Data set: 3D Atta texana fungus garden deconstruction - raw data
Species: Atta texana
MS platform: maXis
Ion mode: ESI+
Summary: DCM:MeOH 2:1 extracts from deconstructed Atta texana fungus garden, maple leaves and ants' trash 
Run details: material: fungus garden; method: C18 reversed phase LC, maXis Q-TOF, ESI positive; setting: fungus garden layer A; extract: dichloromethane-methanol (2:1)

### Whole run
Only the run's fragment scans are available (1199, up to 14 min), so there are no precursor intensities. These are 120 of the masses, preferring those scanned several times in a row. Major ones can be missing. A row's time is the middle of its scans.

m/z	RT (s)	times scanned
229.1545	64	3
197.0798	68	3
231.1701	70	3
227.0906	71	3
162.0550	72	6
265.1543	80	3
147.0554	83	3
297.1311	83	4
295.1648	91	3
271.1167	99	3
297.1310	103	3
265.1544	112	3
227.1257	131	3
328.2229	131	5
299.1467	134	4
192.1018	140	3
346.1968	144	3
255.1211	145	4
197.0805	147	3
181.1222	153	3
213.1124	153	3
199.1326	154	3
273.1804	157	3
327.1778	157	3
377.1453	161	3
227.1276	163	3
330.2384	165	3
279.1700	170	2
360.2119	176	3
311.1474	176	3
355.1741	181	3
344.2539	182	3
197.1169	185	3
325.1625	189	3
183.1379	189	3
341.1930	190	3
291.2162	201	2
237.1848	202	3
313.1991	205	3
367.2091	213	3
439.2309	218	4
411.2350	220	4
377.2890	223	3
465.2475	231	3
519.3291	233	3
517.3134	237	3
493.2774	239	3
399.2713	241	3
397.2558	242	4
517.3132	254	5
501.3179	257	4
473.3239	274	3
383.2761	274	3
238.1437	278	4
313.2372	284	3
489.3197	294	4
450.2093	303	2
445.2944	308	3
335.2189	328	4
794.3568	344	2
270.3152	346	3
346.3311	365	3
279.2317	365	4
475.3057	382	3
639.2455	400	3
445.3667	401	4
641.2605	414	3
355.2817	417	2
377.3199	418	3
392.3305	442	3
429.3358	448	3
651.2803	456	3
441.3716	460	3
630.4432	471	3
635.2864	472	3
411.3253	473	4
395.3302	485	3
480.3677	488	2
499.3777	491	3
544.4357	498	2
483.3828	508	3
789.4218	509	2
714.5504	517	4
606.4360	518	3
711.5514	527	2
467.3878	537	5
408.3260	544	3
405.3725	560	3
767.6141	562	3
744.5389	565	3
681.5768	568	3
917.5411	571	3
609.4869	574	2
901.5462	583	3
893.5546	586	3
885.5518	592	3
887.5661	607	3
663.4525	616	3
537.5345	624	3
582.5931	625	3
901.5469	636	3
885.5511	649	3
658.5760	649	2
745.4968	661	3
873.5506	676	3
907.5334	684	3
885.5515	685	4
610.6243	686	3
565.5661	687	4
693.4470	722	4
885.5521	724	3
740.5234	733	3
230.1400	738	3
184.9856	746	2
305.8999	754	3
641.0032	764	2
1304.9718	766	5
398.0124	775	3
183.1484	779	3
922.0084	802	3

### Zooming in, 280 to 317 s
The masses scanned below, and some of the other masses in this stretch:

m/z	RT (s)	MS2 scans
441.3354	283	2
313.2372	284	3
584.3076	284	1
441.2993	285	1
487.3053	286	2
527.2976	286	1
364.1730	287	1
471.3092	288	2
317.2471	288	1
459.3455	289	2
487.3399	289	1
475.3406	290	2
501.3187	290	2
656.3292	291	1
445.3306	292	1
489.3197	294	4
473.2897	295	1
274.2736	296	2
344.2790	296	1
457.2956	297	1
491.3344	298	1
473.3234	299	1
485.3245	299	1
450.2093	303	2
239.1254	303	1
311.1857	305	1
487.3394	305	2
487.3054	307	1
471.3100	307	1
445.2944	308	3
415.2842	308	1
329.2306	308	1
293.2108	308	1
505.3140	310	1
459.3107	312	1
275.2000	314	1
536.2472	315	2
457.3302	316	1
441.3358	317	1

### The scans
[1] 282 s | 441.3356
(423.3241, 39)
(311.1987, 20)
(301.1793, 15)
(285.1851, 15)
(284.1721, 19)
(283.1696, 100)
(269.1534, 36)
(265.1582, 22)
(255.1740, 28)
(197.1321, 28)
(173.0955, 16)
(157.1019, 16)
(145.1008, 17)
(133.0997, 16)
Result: The ion is C29H45O3+.
Peak formulas, by exact mass: 157.1019 C12H13+ | 173.0955 C12H13O+ | 197.1321 C15H17+ | 255.1740 C18H23O+ | 269.1534 C18H21O2+ | 283.1696 C19H23O2+ | 285.1851 C19H25O2+ | 301.1793 C19H25O3+ | 311.1987 C21H27O2+ | 423.3241 C29H43O2+

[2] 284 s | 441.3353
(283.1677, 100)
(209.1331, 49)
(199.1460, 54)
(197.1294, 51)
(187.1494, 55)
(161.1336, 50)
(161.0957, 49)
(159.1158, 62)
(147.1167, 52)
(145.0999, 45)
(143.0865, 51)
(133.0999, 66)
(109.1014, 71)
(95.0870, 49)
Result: The ion is C29H45O3+.

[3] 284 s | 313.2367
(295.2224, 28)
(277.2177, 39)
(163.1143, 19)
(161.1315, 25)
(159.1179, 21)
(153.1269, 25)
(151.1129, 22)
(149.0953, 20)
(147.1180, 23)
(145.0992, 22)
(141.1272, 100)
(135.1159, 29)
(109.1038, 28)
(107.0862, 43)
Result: Likely formula C18H32O4 ([M+H]+, ion C18H33O4+).

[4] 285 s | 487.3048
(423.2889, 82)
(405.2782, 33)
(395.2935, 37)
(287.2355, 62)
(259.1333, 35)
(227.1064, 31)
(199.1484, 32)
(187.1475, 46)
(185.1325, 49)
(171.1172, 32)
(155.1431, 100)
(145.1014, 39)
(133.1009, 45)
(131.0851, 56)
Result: The ion is C29H43O6+.
Peak formulas, by exact mass: 131.0851 C10H11+ | 155.1431 C10H19O+ | 171.1172 C13H15+ | 185.1325 C14H17+ | 187.1475 C14H19+ | 199.1484 C15H19+ | 227.1064 C15H15O2+ | 259.1333 C16H19O3+ | 287.2355 C20H31O+ | 395.2935 C27H39O2+ | 405.2782 C28H37O2+ | 423.2889 C28H39O3+

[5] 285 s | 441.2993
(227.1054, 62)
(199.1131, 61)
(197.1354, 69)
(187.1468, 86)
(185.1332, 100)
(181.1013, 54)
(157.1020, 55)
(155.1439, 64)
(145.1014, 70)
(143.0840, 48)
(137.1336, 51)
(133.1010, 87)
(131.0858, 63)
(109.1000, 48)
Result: Ion formula probably C28H41O4+. A better scan would help confirm this.

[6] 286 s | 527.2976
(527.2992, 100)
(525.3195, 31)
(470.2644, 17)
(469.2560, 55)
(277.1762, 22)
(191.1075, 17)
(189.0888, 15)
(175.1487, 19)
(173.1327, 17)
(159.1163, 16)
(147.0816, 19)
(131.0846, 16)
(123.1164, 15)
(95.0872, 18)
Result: Ion formula probably C29H44NaO7+. A better scan would help confirm this.
Peak formulas, by exact mass: 123.1164 C9H15+ | 131.0846 C10H11+ | 159.1163 C12H15+ | 173.1327 C13H17+ | 175.1487 C13H19+ | 189.0888 C10H14NaO2+ | 191.1075 C12H15O2+ | 277.1762 C15H26NaO3+ | 527.2992 C29H44NaO7+ (precursor)

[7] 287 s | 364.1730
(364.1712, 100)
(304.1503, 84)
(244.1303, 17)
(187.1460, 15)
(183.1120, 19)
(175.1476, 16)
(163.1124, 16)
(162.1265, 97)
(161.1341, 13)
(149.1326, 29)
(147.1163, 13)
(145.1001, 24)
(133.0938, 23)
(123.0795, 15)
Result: Ion formula probably C17H27NNaO6+. A better scan would help confirm this.
Peak formulas, by exact mass: 123.0795 C8H11O+ | 147.1163 C11H15+ | 149.1326 C11H17+ | 163.1124 C11H15O+ | 175.1476 C13H19+ | 244.1303 C13H19NNaO2+ | 304.1503 C15H23NNaO4+ | 364.1712 C17H27NNaO6+ (precursor)

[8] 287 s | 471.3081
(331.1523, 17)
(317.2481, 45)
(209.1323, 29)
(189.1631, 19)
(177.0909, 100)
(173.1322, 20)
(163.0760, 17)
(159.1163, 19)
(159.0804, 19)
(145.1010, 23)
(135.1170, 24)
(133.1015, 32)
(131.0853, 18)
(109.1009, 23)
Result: Ion formula probably C29H43O5+.
Peak formulas, by exact mass: 109.1009 C8H13+ | 131.0853 C10H11+ | 135.1170 C10H15+ | 159.0804 C11H11O+ | 159.1163 C12H15+ | 163.0760 C10H11O2+ | 173.1322 C13H17+ | 177.0909 C11H13O2+ | 189.1631 C14H21+ | 209.1323 C16H17+ | 317.2481 C21H33O2+ | 331.1523 C19H23O5+

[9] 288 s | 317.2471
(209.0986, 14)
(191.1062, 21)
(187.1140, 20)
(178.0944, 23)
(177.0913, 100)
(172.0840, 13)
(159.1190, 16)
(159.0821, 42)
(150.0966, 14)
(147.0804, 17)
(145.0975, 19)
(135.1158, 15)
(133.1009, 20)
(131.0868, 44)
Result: The ion is C21H33O2+.

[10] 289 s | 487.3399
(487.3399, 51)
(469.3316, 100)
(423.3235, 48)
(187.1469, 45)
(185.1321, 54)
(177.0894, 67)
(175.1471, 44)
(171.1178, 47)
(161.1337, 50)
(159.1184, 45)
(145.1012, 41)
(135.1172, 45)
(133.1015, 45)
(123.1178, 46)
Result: The ion is C30H47O5+.
Peak formulas, by exact mass: 135.1172 C10H15+ | 175.1471 C13H19+ | 185.1321 C14H17+ | 423.3235 C29H43O2+ | 469.3316 C30H45O4+ | 487.3399 C30H47O5+ (precursor)

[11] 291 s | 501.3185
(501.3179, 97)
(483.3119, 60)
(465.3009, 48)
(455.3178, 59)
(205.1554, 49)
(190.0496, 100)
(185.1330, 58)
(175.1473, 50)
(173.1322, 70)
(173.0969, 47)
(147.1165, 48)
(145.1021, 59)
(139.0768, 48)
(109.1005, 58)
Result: Ion formula probably C30H45O6+.
Peak formulas, by exact mass: 109.1005 C8H13+ | 147.1165 C11H15+ | 173.0969 C12H13O+ | 173.1322 C13H17+ | 175.1473 C13H19+ | 185.1330 C14H17+ | 465.3009 C30H41O4+ | 483.3119 C30H43O5+ | 501.3179 C30H45O6+ (precursor)

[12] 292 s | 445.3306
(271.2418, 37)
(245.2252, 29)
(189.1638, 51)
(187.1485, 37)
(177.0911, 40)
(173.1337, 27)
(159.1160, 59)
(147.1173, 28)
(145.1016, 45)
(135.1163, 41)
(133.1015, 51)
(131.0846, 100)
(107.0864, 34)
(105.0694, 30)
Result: Tentatively CCC=CCC=CCC=CCC=CCC=CCCCC(=O)OC(CCCCC)CC(=O)O or a related isomer (C28H44O4, [M+H]+).
Peak formulas, by exact mass: 105.0694 C8H9+ | 107.0864 C8H11+ | 131.0846 C10H11+ | 135.1163 C10H15+ | 147.1173 C11H15+ | 159.1160 C12H15+ | 177.0911 C11H13O2+ | 187.1485 C14H19+ | 189.1638 C14H21+ | 245.2252 C18H29+ | 271.2418 C20H31+
Possible structures for C28H44O4 [M+H]+ (probability): CCC=CCC=CCC=CCC=CCC=CCCCC(=O)OC(CCCCC)CC(=O)O: 18% | CCC=CCC=CCC=CCC=CCC=CCCCCCC(=O)OC(CCC)CC(=O)O: 14% | not listed: 68%

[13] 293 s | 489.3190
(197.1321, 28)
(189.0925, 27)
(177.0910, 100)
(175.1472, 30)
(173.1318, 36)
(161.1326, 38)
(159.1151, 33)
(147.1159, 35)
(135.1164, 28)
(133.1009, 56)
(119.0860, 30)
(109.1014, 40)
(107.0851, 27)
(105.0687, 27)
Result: Ion formula probably C29H45O6+. A better scan would help confirm this.
Peak formulas, by exact mass: 107.0851 C8H11+ | 109.1014 C8H13+ | 119.0860 C9H11+ | 135.1164 C10H15+ | 147.1159 C11H15+ | 161.1326 C12H17+ | 173.1318 C13H17+ | 175.1472 C13H19+ | 177.0910 C11H13O2+ | 197.1321 C15H17+
Possible structures for C29H44O6 [M+H]+ (probability): CC(=O)OC1CC(=O)OC(C)(C)C2CCC3(C)C(CCC4C(C5(C)CCC(=O)O5)CCC43C)C12C: 13% | not listed: 87%

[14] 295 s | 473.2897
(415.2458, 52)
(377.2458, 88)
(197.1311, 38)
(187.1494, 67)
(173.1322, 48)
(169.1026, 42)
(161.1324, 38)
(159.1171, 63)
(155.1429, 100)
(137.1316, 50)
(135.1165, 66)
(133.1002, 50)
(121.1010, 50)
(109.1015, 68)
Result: Ion formula probably C28H41O6+.
Peak formulas, by exact mass: 109.1015 C8H13+ | 135.1165 C10H15+ | 137.1316 C10H17+ | 155.1429 C10H19O+ | 159.1171 C12H15+ | 161.1324 C12H17+ | 173.1322 C13H17+ | 377.2458 C26H33O2+ | 415.2458 C25H35O5+

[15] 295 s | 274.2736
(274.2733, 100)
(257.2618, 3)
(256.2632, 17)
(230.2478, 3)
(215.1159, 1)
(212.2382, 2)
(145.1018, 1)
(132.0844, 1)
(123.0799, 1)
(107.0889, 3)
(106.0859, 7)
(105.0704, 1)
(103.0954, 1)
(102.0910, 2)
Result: The ion is C16H36NO2+.
Peak formulas, by exact mass: 102.0910 C5H12NO+ | 106.0859 C4H12NO2+ | 230.2478 C14H32NO+ | 256.2632 C16H34NO+ | 274.2733 C16H36NO2+ (precursor)
Possible structures (probability): Palmitic acid, CCCCCCCCCCCCCCCC(=O)O as [M+NH4]+: 21% | Lauryldiethanolamine, CCCCCCCCCCCCN(CCO)CCO as [M+H]+: 7% | not listed: 72%

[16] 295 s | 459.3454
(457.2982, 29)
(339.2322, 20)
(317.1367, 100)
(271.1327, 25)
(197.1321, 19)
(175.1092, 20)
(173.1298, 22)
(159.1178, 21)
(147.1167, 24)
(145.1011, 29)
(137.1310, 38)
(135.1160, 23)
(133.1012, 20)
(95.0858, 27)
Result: The ion is C29H47O4+. A better scan would help confirm this.

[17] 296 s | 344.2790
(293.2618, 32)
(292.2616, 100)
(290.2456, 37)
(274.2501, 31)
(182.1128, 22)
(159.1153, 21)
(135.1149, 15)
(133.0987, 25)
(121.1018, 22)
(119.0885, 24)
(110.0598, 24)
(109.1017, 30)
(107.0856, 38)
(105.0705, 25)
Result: The ion is C19H38NO4+.

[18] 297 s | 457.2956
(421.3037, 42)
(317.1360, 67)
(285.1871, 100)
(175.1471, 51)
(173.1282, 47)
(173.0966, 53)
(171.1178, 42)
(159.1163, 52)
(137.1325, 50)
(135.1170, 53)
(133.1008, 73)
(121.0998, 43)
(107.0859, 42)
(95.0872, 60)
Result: Ion formula probably C28H41O5+.

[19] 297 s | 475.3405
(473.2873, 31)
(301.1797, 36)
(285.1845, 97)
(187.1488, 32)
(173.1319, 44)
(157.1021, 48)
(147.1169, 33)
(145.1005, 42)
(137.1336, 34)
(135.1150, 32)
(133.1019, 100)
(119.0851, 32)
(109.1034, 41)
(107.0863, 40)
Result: Ion formula probably C29H47O5+.
Peak formulas, by exact mass: 107.0863 C8H11+ | 119.0851 C9H11+ | 147.1169 C11H15+ | 173.1319 C13H17+ | 187.1488 C14H19+ | 285.1845 C19H25O2+ | 301.1797 C19H25O3+

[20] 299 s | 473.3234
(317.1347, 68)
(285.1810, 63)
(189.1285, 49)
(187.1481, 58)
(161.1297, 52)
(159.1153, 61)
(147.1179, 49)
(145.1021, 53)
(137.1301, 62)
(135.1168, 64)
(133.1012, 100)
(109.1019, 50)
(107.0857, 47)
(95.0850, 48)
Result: The ion is C29H45O5+. A better scan would help confirm this.

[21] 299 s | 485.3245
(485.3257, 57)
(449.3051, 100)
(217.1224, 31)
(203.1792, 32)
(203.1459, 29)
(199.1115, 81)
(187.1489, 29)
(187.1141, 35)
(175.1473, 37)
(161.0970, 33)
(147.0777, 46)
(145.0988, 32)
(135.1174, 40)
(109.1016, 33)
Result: Likely formula C30H44O5 ([M+H]+, ion C30H45O5+).
Peak formulas, by exact mass: 109.1016 C8H13+ | 135.1174 C10H15+ | 175.1473 C13H19+ | 187.1489 C14H19+ | 199.1115 C14H15O+ | 203.1792 C15H23+ | 217.1224 C14H17O2+ | 449.3051 C30H41O3+ | 485.3257 C30H45O5+ (precursor)

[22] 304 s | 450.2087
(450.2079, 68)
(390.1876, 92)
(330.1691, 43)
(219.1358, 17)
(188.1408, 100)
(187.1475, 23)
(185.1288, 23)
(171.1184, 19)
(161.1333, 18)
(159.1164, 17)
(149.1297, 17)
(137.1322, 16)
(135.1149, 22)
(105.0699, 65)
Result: Losses from the precursor: C2H4O2 to 390.1876. Fragments with one fitting formula: 159.1164 C12H15+, 137.1322 C10H17+, 105.0699 C8H9+. No confident formula. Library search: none.

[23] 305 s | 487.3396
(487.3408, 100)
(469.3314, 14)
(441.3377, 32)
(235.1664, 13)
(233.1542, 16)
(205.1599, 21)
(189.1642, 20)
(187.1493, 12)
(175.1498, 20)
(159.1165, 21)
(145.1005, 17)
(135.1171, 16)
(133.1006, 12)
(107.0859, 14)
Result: Likely formula C30H46O5 ([M+H]+, ion C30H47O5+). Likely class: Prenol lipids.
Peak formulas, by exact mass: 107.0859 C8H11+ | 135.1171 C10H15+ | 159.1165 C12H15+ | 189.1642 C14H21+ | 233.1542 C15H21O2+ | 441.3377 C29H45O3+ | 469.3314 C30H45O4+ | 487.3408 C30H47O5+ (precursor)

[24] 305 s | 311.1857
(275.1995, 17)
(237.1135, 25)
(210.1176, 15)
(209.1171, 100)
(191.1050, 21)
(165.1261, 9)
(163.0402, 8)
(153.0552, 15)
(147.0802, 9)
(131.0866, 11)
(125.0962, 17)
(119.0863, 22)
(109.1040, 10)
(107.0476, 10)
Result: Likely formula C17H26O5 ([M+H]+, ion C17H27O5+). A better scan would help confirm this.
Peak formulas, by exact mass: 119.0863 C9H11+ | 125.0962 C8H13O+ | 147.0802 C10H11O+ | 153.0552 C8H9O3+ | 209.1171 C12H17O3+

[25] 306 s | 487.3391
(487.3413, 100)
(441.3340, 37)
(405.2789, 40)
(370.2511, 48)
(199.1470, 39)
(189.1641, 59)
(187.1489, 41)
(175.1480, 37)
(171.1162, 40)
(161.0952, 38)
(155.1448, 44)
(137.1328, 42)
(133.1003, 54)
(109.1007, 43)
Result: Likely formula C30H46O5 ([M+H]+, ion C30H47O5+). Likely class: Prenol lipids. A better scan would help confirm this.
Peak formulas, by exact mass: 109.1007 C8H13+ | 137.1328 C10H17+ | 161.0952 C11H13O+ | 171.1162 C13H15+ | 175.1480 C13H19+ | 187.1489 C14H19+ | 189.1641 C14H21+ | 199.1470 C15H19+ | 370.2511 C24H34O3+• | 405.2789 C28H37O2+ | 441.3340 C29H45O3+ | 487.3413 C30H47O5+ (precursor)

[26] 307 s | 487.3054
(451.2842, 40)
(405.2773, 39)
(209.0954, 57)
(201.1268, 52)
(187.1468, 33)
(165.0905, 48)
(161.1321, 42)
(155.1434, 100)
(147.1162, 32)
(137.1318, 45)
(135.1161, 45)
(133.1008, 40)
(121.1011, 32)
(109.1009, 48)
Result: Ion formula probably C29H43O6+. A better scan would help confirm this.
Peak formulas, by exact mass: 109.1009 C8H13+ | 135.1161 C10H15+ | 137.1318 C10H17+ | 147.1162 C11H15+ | 155.1434 C10H19O+ | 161.1321 C12H17+ | 165.0905 C10H13O2+ | 201.1268 C14H17O+ | 209.0954 C15H13O+ | 405.2773 C28H37O2+ | 451.2842 C29H39O4+

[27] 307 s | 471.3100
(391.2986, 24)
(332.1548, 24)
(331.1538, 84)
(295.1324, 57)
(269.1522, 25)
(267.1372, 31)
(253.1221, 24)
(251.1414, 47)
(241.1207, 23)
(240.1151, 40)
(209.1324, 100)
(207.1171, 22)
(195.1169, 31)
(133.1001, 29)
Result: The ion is C29H43O5+. A better scan would help confirm this.
Peak formulas, by exact mass: 195.1169 C15H15+ | 207.1171 C16H15+ | 209.1324 C16H17+ | 240.1151 C16H16O2+• | 253.1221 C17H17O2+ | 267.1372 C18H19O2+ | 269.1522 C18H21O2+ | 331.1538 C19H23O5+ | 391.2986 C28H39O+
Possible structures for C29H42O5 [M+H]+ (probability): C=C1CCC23CCC4(C)C5(C)CCC6C(C)(CO)C(O)CCC6(C)C5C5OC5C4(OC2=O)C3C1: 17% | not listed: 83%

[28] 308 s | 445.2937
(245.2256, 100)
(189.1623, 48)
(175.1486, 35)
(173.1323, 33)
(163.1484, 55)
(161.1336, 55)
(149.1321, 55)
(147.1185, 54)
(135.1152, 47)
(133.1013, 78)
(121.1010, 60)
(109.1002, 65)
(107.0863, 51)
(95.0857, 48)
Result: The ion is C27H41O5+. A better scan would help confirm this.
Peak formulas, by exact mass: 95.0857 C7H11+ | 107.0863 C8H11+ | 109.1002 C8H13+ | 149.1321 C11H17+ | 163.1484 C12H19+ | 173.1323 C13H17+ | 175.1486 C13H19+ | 245.2256 C18H29+

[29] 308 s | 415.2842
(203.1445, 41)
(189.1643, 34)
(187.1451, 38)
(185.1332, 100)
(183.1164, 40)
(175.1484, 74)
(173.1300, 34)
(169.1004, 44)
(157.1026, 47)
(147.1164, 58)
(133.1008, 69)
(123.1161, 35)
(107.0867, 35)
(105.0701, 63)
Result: The ion is C26H39O4+.
Peak formulas, by exact mass: 105.0701 C8H9+ | 123.1161 C9H15+ | 147.1164 C11H15+ | 169.1004 C13H13+ | 175.1484 C13H19+ | 183.1164 C14H15+ | 185.1332 C14H17+ | 189.1643 C14H21+

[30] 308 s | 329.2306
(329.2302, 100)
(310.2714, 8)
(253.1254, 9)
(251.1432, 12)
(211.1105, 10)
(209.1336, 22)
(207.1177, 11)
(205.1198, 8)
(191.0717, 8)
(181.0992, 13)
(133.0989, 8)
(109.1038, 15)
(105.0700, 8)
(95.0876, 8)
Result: Fragments with one fitting formula: 105.0700 C8H9+. No confident formula. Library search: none.

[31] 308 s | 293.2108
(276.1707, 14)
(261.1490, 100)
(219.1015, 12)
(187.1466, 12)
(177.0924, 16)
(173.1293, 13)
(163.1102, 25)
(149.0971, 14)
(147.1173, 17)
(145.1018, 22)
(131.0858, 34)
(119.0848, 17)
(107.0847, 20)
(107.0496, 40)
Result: Ion formula probably C18H29O3+.

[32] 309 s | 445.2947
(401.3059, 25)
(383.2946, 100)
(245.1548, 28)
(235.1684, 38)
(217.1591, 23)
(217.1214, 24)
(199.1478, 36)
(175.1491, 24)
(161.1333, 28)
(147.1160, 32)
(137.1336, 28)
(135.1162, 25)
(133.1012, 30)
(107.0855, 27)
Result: The ion is C27H41O5+.
Peak formulas, by exact mass: 107.0855 C8H11+ | 135.1162 C10H15+ | 147.1160 C11H15+ | 161.1333 C12H17+ | 199.1478 C15H19+ | 217.1214 C14H17O2+ | 217.1591 C15H21O+ | 235.1684 C15H23O2+ | 383.2946 C26H39O2+ | 401.3059 C26H41O3+

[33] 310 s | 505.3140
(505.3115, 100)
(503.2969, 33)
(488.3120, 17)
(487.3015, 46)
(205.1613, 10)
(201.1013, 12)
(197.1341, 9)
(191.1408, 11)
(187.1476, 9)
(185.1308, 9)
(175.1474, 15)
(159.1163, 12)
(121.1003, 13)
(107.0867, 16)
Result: Ion formula probably C27H46NaO7+.
Peak formulas, by exact mass: 159.1163 C12H15+ | 175.1474 C13H19+ | 187.1476 C14H19+ | 191.1408 C11H20NaO+ | 487.3015 C27H44NaO6+ | 488.3120 C27H45NaO6+• | 505.3115 C27H46NaO7+ (precursor)

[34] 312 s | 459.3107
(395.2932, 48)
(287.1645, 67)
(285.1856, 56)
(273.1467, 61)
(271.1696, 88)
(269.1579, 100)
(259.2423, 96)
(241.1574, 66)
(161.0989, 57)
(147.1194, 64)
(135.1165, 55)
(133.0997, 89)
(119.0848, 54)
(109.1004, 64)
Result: Ion formula probably C28H43O5+.
Peak formulas, by exact mass: 109.1004 C8H13+ | 119.0848 C9H11+ | 135.1165 C10H15+ | 241.1574 C17H21O+ | 259.2423 C19H31+ | 271.1696 C18H23O2+ | 285.1856 C19H25O2+ | 287.1645 C18H23O3+ | 395.2932 C27H39O2+

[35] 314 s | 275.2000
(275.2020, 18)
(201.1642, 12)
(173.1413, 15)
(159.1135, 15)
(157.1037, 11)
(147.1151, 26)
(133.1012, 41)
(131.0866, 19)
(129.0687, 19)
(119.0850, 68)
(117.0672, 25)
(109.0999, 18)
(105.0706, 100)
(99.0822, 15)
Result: The ion is C18H27O2+.

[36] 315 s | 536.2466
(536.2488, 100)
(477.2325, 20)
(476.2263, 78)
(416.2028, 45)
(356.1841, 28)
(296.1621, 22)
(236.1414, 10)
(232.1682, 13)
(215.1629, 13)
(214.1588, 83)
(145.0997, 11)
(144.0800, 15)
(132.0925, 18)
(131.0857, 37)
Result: Losses from the precursor: C2H4O2 to 476.2263, C6H12O6 to 356.1841. Fragments with one fitting formula: 144.0800 C10H10N+, 131.0857 C10H11+. Candidate ion formulas, none certain: C25H39NNaO10+ 0.17. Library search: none.

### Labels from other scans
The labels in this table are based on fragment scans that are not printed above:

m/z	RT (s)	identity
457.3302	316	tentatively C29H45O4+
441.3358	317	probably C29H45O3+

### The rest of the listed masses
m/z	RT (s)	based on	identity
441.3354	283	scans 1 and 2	C29H45O3+
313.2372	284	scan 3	probably C18H32O4 [M+H]+
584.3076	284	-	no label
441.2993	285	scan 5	tentatively C28H41O4+
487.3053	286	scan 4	C29H43O6+
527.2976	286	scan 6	tentatively C29H44NaO7+
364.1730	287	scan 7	tentatively C17H27NNaO6+
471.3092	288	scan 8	tentatively C29H43O5+
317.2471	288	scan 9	probably C21H33O2+
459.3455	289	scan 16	probably C29H47O4+
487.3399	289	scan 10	C30H47O5+
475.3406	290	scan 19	tentatively C29H47O5+
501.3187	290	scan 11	tentatively C30H45O6+
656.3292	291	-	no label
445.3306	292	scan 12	tentatively CCC=CCC=CCC=CCC=CCC=CCCCC(=O)OC(CCCCC)CC(=O)O or an isomer, C28H44O4 [M+H]+
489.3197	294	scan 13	tentatively C29H45O6+
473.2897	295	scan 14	tentatively C28H41O6+
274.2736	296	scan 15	C16H36NO2+
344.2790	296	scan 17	probably C19H38NO4+
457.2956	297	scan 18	tentatively C28H41O5+
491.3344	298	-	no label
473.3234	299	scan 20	probably C29H45O5+
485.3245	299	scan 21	probably C30H44O5 [M+H]+
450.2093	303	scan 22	no label
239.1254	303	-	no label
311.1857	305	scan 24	probably C17H26O5 [M+H]+
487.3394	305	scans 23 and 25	probably C30H46O5 [M+H]+
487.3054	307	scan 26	tentatively C29H43O6+
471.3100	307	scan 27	probably C29H43O5+
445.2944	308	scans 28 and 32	probably C27H41O5+
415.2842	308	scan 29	C26H39O4+
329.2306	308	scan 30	no label
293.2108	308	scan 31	tentatively C18H29O3+
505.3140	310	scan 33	tentatively C27H46NaO7+
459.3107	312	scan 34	tentatively C28H43O5+
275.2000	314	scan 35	probably C18H27O2+
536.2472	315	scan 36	no label